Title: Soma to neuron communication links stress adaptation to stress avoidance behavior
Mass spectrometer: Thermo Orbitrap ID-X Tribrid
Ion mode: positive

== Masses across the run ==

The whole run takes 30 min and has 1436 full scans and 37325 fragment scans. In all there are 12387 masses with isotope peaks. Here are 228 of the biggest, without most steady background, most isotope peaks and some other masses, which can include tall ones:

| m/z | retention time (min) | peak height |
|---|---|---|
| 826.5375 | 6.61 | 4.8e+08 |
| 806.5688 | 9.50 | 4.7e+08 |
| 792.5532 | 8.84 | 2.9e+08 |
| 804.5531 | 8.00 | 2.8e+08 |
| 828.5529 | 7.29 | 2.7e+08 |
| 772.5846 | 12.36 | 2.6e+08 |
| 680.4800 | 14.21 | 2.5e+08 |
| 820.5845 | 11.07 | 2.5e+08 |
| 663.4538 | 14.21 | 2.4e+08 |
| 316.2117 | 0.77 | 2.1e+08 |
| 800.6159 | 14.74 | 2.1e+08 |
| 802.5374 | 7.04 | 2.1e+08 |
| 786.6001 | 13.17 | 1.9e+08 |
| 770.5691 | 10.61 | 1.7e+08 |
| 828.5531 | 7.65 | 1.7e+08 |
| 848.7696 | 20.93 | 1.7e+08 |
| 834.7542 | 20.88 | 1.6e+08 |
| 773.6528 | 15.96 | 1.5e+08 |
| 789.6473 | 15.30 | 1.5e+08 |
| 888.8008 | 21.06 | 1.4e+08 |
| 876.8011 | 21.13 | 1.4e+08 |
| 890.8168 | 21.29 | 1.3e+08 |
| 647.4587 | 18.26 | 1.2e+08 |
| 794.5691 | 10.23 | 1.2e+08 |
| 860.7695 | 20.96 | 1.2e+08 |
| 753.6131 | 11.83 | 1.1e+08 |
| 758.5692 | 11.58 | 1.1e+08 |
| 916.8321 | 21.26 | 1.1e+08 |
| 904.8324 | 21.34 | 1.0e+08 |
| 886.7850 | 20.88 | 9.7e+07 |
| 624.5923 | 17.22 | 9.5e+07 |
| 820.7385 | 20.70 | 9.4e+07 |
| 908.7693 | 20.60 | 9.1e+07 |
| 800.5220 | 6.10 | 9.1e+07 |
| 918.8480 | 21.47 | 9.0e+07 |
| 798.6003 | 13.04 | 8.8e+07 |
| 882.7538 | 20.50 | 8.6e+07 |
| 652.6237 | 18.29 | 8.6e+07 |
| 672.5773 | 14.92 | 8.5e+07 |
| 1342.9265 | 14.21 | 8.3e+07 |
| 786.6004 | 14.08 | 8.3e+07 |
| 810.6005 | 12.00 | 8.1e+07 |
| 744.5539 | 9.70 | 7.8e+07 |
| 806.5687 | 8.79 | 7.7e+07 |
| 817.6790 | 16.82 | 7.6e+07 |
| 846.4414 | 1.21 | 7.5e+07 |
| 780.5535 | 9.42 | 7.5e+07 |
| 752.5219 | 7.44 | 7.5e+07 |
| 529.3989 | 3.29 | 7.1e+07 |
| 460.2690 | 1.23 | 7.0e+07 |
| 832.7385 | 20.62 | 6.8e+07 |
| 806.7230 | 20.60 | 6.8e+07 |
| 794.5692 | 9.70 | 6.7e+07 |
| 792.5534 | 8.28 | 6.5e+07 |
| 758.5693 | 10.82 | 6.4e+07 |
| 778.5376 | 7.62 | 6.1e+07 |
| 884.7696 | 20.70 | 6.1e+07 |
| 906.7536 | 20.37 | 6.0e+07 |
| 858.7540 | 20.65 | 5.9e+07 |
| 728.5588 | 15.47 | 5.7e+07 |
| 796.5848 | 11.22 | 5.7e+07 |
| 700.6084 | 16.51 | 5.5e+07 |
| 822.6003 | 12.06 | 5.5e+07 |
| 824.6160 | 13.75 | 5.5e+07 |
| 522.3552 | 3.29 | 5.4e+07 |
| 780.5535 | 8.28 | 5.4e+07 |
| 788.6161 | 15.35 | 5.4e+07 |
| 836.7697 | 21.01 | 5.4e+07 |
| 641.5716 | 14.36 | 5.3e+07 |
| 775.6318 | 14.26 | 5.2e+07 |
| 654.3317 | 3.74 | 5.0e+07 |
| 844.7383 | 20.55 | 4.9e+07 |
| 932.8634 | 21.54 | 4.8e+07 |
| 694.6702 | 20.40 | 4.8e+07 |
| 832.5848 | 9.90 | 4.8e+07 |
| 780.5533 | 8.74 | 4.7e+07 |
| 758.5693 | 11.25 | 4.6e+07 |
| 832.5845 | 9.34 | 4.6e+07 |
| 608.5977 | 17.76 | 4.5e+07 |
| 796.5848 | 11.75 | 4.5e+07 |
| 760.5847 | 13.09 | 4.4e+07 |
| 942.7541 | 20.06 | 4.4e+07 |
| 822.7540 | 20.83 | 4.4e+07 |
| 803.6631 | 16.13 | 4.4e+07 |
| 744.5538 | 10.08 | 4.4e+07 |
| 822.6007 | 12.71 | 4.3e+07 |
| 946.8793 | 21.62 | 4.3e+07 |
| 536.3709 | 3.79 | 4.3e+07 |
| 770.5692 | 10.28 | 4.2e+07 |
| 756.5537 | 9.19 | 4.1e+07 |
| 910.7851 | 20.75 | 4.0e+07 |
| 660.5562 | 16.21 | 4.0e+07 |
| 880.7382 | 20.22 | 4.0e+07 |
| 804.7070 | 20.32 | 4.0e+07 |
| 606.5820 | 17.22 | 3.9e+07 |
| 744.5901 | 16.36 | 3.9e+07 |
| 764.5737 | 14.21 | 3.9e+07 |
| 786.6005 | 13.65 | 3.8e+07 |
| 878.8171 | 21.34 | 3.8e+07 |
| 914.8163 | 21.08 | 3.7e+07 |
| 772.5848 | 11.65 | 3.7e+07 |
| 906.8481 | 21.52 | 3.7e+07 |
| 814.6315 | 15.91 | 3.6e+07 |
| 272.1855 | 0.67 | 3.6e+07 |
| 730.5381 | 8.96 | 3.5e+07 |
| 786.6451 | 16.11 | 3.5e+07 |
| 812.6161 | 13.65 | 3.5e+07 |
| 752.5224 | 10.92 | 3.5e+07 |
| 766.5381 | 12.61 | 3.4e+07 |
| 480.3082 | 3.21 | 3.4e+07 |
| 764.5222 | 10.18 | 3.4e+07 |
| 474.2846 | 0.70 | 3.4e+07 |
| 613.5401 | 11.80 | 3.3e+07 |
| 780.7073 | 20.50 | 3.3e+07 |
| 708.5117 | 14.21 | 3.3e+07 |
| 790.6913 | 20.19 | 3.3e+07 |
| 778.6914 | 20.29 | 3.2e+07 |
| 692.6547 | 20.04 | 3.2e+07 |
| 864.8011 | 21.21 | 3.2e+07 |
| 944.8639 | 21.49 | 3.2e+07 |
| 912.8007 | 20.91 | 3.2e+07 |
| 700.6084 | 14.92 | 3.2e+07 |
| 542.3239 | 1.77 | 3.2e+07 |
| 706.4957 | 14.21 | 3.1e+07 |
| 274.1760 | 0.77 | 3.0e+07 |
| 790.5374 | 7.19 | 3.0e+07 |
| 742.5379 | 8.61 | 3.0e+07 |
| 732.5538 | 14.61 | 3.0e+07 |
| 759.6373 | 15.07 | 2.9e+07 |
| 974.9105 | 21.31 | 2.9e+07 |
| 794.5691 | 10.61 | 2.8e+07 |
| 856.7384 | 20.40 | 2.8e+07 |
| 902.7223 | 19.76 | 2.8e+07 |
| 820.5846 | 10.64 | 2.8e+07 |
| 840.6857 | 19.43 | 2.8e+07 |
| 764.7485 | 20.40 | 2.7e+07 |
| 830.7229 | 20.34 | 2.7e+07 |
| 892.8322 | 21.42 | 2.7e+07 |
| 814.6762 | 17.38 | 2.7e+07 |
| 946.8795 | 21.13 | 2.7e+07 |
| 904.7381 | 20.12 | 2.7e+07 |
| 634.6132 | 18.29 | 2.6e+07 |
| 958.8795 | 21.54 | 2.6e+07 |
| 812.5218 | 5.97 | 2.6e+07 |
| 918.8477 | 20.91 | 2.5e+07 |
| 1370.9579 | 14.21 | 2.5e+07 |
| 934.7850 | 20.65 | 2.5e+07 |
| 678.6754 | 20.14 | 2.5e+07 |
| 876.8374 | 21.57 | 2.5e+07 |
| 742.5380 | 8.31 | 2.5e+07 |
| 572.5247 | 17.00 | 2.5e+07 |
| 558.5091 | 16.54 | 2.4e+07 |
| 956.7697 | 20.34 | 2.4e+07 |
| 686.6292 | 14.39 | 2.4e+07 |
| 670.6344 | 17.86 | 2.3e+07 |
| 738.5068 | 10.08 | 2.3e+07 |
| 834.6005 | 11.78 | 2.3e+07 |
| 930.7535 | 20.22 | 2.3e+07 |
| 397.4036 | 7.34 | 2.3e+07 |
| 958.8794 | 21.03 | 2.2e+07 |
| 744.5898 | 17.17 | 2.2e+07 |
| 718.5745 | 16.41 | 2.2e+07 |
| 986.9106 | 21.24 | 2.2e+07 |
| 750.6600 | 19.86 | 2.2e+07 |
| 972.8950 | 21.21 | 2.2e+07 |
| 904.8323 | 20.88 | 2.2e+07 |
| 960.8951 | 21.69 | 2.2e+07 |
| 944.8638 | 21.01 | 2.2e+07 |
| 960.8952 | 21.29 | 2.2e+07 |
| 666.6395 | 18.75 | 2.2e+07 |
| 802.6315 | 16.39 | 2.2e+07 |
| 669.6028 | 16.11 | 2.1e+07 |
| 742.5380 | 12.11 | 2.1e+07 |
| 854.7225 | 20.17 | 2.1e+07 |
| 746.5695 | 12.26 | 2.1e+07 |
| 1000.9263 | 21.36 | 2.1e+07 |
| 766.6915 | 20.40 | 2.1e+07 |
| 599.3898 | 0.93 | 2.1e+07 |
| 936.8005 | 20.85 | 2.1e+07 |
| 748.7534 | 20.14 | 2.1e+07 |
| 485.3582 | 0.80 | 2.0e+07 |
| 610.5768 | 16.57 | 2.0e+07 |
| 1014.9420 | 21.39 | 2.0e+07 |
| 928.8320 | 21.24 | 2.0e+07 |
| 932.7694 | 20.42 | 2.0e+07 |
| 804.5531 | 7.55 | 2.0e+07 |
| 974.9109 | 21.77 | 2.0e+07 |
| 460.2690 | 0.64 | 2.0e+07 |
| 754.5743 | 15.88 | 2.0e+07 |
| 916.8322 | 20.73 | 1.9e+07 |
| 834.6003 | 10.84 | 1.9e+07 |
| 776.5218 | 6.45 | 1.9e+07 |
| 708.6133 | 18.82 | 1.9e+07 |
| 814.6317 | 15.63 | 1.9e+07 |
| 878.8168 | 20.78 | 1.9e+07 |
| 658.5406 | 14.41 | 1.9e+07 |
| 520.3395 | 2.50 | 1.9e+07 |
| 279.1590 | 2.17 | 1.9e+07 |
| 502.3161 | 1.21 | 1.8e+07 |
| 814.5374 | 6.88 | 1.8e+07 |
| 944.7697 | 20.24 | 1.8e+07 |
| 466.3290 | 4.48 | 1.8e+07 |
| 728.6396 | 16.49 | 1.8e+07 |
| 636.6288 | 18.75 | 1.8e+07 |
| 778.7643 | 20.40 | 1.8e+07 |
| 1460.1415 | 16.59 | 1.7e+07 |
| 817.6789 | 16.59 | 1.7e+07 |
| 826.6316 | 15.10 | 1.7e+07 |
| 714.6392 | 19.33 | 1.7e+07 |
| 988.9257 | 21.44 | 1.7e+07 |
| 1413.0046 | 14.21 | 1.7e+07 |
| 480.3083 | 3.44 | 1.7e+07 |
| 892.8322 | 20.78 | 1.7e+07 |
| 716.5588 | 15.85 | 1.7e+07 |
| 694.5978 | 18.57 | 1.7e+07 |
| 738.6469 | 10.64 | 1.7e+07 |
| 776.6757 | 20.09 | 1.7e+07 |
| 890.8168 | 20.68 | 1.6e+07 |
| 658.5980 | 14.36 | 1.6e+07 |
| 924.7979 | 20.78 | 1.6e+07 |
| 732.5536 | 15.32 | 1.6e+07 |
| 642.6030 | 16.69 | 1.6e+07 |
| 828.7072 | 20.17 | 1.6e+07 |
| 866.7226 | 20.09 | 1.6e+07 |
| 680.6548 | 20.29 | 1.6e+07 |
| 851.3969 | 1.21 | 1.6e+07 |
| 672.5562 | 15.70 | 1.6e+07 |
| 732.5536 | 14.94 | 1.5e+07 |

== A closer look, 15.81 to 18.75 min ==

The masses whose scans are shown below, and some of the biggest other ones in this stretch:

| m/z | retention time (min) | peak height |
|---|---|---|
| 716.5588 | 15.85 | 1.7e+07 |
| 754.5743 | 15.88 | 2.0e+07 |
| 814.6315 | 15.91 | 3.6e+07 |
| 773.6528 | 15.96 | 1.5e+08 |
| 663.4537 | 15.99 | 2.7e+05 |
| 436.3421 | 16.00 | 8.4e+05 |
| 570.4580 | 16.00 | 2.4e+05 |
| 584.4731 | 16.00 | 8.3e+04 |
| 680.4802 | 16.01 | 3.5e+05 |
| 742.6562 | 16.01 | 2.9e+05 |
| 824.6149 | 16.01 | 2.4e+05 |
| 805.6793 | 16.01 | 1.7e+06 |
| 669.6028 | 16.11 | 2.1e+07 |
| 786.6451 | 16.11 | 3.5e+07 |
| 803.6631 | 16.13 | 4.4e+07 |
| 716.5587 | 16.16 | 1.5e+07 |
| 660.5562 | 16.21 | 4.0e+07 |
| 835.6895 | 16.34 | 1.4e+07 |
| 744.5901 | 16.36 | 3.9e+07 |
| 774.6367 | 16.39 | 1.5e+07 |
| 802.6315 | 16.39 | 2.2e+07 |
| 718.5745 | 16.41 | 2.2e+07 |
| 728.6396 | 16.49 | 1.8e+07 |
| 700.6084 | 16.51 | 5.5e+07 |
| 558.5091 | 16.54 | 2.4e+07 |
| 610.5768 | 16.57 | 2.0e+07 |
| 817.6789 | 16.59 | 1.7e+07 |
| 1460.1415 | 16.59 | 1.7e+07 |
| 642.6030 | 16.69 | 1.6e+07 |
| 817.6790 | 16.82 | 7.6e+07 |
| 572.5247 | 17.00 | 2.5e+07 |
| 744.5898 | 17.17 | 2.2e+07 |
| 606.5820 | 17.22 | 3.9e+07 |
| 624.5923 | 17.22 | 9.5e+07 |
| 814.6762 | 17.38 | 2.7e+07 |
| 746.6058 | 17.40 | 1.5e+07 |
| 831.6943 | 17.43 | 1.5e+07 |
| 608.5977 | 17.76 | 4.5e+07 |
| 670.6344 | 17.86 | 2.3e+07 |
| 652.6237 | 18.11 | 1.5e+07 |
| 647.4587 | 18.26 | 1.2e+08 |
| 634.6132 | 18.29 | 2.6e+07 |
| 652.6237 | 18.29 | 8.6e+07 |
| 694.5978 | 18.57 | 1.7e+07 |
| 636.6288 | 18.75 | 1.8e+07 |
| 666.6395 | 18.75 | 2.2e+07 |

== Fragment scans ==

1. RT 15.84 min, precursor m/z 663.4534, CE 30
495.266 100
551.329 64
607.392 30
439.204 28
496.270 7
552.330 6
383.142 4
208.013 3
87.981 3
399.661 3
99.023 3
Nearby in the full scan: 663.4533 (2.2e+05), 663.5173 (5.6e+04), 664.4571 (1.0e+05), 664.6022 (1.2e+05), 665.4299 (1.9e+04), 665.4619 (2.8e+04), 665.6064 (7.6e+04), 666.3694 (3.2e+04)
Level 2: Tris(2,4-di-tert-butylphenyl)phosphate | C42H63O4P | [M+H]+ | CC(C)(C)c1ccc(OP(=O)(Oc2ccc(C(C)(C)C)cc2C(C)(C)C)Oc2ccc(C(C)(C)C)cc2C(C)(C)C)c(C(C)(C)C)c1.
Fragment ions:
- 495.266: C30H40O4P+

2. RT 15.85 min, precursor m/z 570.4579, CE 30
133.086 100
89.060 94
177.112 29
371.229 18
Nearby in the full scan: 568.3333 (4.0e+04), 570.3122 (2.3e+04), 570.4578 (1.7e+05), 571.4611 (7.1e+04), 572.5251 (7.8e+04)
Likely formula C29H60O9 ([M+NH4]+, ion C29H64NO9+).
Fragment ions:
- 89.060: C4H9O2+
- 133.086: C6H13O3+
- 177.112: C8H17O4+
Structure candidates for C29H60O9 [M+NH4]+, most likely first:
- CCCCCCCCCCCC(C)OCCOCCOCCOCCOCCOCCOCCOCCO (0.26)
- CCCCCCCCCCCCCOCCOCCOCCOCCOCCOCCOCCOCCO (0.14)
- CCCCCCCCCCC(CC)OCCOCCOCCOCCOCCOCCOCCOCCO (in silico) (0.04)
- CCCCCCC(CCCCCC)OCCOCCOCCOCCOCCOCCOCCOCCO (in silico) (0.03)
- something else (0.53)

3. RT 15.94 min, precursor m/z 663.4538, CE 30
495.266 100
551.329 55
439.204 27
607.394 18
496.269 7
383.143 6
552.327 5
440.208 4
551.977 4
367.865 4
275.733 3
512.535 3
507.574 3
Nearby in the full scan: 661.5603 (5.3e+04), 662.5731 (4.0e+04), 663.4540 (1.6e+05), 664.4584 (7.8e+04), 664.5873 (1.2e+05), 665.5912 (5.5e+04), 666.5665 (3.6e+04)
Level 2: Tris(2,4-di-tert-butylphenyl)phosphate | C42H63O4P | [M+H]+ | CC(C)(C)c1ccc(OP(=O)(Oc2ccc(C(C)(C)C)cc2C(C)(C)C)Oc2ccc(C(C)(C)C)cc2C(C)(C)C)c(C(C)(C)C)c1.
Fragment ions:
- 495.266: C30H40O4P+
- 551.329: C34H48O4P+

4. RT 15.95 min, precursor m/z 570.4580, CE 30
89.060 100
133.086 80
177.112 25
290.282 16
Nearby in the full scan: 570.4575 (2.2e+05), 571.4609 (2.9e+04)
Likely formula C29H60O9 ([M+NH4]+, ion C29H64NO9+). Likely class: Organooxygen compounds.
Fragment ions:
- 89.060: C4H9O2+
- 133.086: C6H13O3+
- 177.112: C8H17O4+
Structure candidates for C29H60O9 [M+NH4]+, most likely first:
- CCCCCCCCCCCC(C)OCCOCCOCCOCCOCCOCCOCCOCCO (0.26)
- CCCCCCCCCCCCCOCCOCCOCCOCCOCCOCCOCCOCCO (0.14)
- CCCCCCCCCCC(CC)OCCOCCOCCOCCOCCOCCOCCOCCO (in silico) (0.04)
- CCCCCCC(CCCCCC)OCCOCCOCCOCCOCCOCCOCCOCCO (in silico) (0.03)
- something else (0.53)

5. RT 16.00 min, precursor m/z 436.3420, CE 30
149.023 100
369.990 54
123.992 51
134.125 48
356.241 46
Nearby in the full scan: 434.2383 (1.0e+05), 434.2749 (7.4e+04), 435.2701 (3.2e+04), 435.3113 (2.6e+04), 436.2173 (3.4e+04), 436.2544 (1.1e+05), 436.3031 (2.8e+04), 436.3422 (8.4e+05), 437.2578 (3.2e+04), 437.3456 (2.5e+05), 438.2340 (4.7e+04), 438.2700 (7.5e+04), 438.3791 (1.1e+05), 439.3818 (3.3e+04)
Best ion formula, uncertain: C26H46NO4+. Some main peaks are unassigned, so the spectrum may be mixed.

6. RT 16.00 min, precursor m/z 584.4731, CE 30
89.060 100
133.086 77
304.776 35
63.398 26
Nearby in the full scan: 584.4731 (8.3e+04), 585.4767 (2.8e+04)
Likely formula C30H62O9 ([M+NH4]+, ion C30H66NO9+).
Fragment ions:
- 89.060: C4H9O2+
- 133.086: C6H13O3+
Structure candidates for C30H62O9 [M+NH4]+, most likely first:
- CCCCCCCCCCCCCCOCCOCCOCCOCCOCCOCCOCCOCCO (0.34)
- CCCCCCCCOCCOCCOCCOCCOCCOCCOCCOCCOCCCCCC (0.05)
- CCCCCCCOCCOCCOCCOCCOCCOCCOCCOCCOCCCCCCC (0.05)
- something else (0.56)

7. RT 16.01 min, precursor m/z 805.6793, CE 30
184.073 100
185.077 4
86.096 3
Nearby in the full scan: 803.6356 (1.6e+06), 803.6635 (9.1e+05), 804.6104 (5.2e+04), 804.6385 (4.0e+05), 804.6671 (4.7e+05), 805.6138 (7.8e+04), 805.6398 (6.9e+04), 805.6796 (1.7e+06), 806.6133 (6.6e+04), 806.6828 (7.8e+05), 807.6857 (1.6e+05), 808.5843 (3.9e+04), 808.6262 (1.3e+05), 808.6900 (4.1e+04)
Best ion formula, uncertain: C45H94N2O7P+.
Fragment ions:
- 184.073: C5H15NO4P+

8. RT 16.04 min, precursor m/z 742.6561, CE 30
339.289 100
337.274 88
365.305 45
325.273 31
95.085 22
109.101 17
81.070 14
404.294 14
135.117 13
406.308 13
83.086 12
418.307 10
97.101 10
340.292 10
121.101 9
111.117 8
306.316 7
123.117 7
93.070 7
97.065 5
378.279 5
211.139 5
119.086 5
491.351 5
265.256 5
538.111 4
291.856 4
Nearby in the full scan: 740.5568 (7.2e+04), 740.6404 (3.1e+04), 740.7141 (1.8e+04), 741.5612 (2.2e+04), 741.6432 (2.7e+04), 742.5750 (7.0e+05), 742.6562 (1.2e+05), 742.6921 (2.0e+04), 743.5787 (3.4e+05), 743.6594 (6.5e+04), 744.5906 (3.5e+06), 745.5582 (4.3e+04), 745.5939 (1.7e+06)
Formula candidates: C44H88NO7+ 0.89. Assuming C44H88NO7+: peaks explained: 365.305 C23H41O3+, 339.289 C21H39O3+, 337.274 C21H37O3+, 325.273 C20H37O3+, 135.117 C10H15+, 123.117 C9H15+, 121.101 C9H13+, 119.086 C9H11+, 111.117 C8H15+, 109.101 C8H13+, 97.101 C7H13+, 97.065 C6H9O+, 95.085 C7H11+, 93.070 C7H9+, 83.086 C6H11+, 81.070 C6H9+. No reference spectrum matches. The spectrum may be mixed.

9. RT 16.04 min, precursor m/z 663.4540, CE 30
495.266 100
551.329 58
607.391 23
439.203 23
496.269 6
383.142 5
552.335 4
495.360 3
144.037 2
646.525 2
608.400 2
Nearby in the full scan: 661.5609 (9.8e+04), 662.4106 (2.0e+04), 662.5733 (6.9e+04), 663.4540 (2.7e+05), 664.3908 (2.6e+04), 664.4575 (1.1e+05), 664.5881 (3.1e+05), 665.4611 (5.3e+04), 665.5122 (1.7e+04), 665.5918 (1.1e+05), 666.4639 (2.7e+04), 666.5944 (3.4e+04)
Putatively Tris(2,4-di-tert-butylphenyl)phosphate (C42H63O4P, [M+H]+): CC(C)(C)c1ccc(OP(=O)(Oc2ccc(C(C)(C)C)cc2C(C)(C)C)Oc2ccc(C(C)(C)C)cc2C(C)(C)C)c(C(C)(C)C)c1.
Fragment ions:
- 439.203: C26H32O4P+
- 495.266: C30H40O4P+
- 551.329: C34H48O4P+
- 607.391: C38H56O4P+ (loss of C4H8)

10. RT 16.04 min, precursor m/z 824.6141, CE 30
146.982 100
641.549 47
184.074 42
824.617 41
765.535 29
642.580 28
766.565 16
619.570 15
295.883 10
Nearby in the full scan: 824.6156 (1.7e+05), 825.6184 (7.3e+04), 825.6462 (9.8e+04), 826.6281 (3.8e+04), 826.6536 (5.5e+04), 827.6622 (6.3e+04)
Probably PC 37:1, C45H88NO8P, as [M+Na]+.
Fragment ions:
- 146.982: C2H5NaO4P+
- 641.549: C42H73O4+
- 824.617: C45H88NNaO8P+ precursor

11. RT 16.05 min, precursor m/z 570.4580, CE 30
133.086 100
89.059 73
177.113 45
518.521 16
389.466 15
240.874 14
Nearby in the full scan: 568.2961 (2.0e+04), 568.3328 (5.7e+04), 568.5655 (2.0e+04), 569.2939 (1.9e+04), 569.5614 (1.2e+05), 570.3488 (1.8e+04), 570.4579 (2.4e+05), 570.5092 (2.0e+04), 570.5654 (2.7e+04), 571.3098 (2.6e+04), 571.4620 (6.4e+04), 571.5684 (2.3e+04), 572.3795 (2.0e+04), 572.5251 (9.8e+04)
Likely formula C29H60O9 ([M+NH4]+, ion C29H64NO9+).
Fragment ions:
- 89.059: C4H9O2+
- 133.086: C6H13O3+
- 177.113: C8H17O4+
Structure candidates for C29H60O9 [M+NH4]+, most likely first:
- CCCCCCCCCCCC(C)OCCOCCOCCOCCOCCOCCOCCOCCO (0.26)
- CCCCCCCCCCCCCOCCOCCOCCOCCOCCOCCOCCOCCO (0.14)
- CCCCCCCCCCC(CC)OCCOCCOCCOCCOCCOCCOCCOCCO (in silico) (0.04)
- CCCCCCC(CCCCCC)OCCOCCOCCOCCOCCOCCOCCOCCO (in silico) (0.03)
- something else (0.53)

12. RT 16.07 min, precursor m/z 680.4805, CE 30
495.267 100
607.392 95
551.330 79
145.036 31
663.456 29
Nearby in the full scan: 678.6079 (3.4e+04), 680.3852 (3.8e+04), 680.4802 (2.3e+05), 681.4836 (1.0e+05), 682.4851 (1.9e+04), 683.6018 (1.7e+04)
Best ion formula, uncertain: C42H67NO4P+. This scan alone may not settle the call.

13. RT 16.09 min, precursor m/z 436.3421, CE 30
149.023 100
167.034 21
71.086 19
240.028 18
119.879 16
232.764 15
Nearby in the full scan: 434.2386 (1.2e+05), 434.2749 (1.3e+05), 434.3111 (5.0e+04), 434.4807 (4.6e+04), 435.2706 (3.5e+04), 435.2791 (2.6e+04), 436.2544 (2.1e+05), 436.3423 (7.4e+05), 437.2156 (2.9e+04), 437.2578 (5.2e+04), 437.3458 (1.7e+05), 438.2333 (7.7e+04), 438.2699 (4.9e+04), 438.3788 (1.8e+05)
Likely formula C26H42O4 ([M+NH4]+, ion C26H46NO4+). Likely class: Benzene and substituted derivatives.
Fragment ions:
- 71.086: C5H11+
- 149.023: C8H5O3+
- 167.034: C8H7O4+
Structure candidates for C26H42O4 [M+NH4]+, most likely first:
- Dinonyl phthalate, CCCCCCCCCOC(=O)c1ccccc1C(=O)OCCCCCCCCC (0.11)
- Octyl decyl phthalate, CCCCCCCCCCOC(=O)c1ccccc1C(=O)OCCCCCCCC (0.05)
- 1-O-heptyl 2-O-undecyl benzene-1,2-dicarboxylate, CCCCCCCCCCCOC(=O)c1ccccc1C(=O)OCCCCCCC (0.04)
- bis(2-ethylheptyl) benzene-1,2-dicarboxylate, CCCCCC(CC)COC(=O)c1ccccc1C(=O)OCC(CC)CCCCC (0.03)
- something else (0.77)

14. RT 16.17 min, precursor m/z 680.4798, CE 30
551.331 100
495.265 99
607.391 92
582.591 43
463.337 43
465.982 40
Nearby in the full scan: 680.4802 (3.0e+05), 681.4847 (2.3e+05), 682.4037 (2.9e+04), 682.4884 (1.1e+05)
Best ion formula, uncertain: C42H67NO4P+. This scan alone may not settle the call.
Fragment ions:
- 495.265: C30H40O4P+
- 607.391: C38H56O4P+ (loss of C4H11N)

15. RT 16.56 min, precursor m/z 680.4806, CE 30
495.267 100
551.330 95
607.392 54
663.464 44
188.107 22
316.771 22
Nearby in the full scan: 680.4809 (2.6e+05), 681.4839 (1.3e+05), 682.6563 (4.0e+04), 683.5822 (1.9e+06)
Best ion formula, uncertain: C42H67NO4P+. This scan alone may not settle the call.

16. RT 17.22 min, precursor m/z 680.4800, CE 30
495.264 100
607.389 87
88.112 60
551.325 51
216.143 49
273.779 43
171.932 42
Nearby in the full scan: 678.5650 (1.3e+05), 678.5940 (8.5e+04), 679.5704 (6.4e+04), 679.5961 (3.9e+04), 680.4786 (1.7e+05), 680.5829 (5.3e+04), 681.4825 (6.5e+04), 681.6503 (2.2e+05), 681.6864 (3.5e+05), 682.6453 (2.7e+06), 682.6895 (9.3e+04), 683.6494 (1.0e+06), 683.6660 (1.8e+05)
Best ion formula, uncertain: C42H67NO4P+.
Fragment ions:
- 495.264: C30H40O4P+
- 607.389: C38H56O4P+ (loss of C4H11N)

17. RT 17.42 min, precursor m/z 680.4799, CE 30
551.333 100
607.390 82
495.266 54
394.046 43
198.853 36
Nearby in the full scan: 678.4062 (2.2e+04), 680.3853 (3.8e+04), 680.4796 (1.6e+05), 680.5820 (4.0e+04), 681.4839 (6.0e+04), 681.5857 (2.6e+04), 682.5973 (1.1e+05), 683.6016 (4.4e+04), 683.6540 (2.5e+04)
Best ion formula, uncertain: C42H67NO4P+.

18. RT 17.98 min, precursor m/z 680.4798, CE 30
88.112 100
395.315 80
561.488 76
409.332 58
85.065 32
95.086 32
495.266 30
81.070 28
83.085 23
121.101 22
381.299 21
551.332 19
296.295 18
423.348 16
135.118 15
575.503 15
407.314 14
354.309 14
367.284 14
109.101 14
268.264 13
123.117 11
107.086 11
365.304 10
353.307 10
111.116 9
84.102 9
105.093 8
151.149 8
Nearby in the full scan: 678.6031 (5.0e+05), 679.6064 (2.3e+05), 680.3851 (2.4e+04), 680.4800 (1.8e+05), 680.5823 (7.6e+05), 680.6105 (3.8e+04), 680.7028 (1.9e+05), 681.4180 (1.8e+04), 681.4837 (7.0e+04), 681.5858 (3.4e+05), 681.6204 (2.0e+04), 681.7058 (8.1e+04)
Composition C42H67NO4P+; not identified further. Another ion of the same compound would help confirm this.
Fragment ions:
- 81.070: C6H9+
- 83.085: C6H11+
- 85.065: C5H9O+
- 95.086: C7H11+
- 107.086: C8H11+
- 109.101: C8H13+
- 111.116: C8H15+
- 121.101: C9H13+
- 123.117: C9H15+
- 268.264: C17H34NO+
- 296.295: C19H38NO+
- 423.348: C29H45NO+•
- 495.266: C30H40O4P+

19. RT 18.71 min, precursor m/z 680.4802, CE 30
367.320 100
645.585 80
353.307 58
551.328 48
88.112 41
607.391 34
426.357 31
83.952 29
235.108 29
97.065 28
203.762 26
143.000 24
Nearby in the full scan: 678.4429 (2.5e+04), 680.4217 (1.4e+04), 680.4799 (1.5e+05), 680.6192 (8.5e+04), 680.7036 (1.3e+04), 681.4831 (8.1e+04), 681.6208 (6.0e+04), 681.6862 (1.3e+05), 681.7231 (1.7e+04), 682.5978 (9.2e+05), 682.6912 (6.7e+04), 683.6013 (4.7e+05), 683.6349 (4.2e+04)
Composition C42H67NO4P+; not identified further. Another ion of the same compound would help confirm this.

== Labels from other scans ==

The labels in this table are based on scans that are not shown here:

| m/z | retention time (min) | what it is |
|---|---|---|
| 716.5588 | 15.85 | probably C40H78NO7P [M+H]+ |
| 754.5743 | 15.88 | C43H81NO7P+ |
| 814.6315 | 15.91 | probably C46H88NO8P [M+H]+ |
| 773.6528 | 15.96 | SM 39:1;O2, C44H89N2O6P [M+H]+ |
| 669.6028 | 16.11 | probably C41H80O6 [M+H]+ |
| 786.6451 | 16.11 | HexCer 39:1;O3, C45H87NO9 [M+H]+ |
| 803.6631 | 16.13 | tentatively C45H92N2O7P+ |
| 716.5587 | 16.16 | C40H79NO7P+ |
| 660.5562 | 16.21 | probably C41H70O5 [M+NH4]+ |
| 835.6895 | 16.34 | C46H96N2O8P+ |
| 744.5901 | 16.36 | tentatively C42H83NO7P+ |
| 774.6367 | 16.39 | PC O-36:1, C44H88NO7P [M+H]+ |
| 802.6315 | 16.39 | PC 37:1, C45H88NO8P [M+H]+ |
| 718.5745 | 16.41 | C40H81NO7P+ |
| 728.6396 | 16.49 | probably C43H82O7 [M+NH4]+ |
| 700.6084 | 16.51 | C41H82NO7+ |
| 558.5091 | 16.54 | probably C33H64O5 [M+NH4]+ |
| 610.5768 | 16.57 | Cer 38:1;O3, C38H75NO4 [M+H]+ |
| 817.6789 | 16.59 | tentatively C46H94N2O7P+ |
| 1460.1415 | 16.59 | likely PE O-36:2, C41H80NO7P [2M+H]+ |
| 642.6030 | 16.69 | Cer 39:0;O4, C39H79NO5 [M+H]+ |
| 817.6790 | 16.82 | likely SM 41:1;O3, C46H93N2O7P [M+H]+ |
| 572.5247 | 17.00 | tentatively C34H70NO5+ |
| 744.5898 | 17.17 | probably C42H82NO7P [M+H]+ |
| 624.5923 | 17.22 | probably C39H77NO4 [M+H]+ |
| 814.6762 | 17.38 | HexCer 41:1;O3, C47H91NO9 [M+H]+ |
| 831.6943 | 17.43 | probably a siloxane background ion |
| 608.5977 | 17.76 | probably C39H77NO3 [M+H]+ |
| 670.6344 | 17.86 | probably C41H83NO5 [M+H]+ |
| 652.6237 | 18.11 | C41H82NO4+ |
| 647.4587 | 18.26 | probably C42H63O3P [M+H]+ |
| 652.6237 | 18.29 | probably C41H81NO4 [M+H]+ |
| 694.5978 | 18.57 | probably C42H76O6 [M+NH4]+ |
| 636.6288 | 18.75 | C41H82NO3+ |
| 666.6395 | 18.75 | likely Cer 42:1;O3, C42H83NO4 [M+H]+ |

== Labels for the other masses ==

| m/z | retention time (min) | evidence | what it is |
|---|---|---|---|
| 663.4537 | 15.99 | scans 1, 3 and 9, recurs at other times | putatively Tris(2,4-di-tert-butylphenyl)phosphate, C42H63O4P [M+H]+, usually a lab contaminant (perhaps background, or a peak's tail) |
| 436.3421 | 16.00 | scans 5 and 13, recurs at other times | probably C26H42O4 [M+NH4]+ (perhaps background, or a peak's tail) |
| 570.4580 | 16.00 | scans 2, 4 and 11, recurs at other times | probably C29H60O9 [M+NH4]+ (perhaps background, or a peak's tail) |
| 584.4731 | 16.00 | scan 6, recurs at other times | probably C30H62O9 [M+NH4]+ (perhaps background, or a peak's tail) |
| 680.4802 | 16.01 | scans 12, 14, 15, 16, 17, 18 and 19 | tentatively C42H67NO4P+ |
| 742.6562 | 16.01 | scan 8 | unknown |
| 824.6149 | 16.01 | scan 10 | likely PC 37:1, C45H88NO8P [M+Na]+ |
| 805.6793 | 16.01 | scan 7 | tentatively C45H94N2O7P+ |
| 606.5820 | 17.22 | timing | probably [M+H-H2O]+ of the molecule that gives 624.5923 (C39H77NO4) |
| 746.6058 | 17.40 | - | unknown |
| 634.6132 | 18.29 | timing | probably [M+H-H2O]+ of the molecule that gives 652.6237 (C41H81NO4) |

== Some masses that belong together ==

- At 17.22 min, 2 masses probably come from one molecule, C39H77NO4: 624.5923 [M+H]+ and 606.5820 [M+H-H2O]+.
- At 18.29 min, 2 masses probably come from one molecule, C41H81NO4: 652.6237 [M+H]+ and 634.6132 [M+H-H2O]+.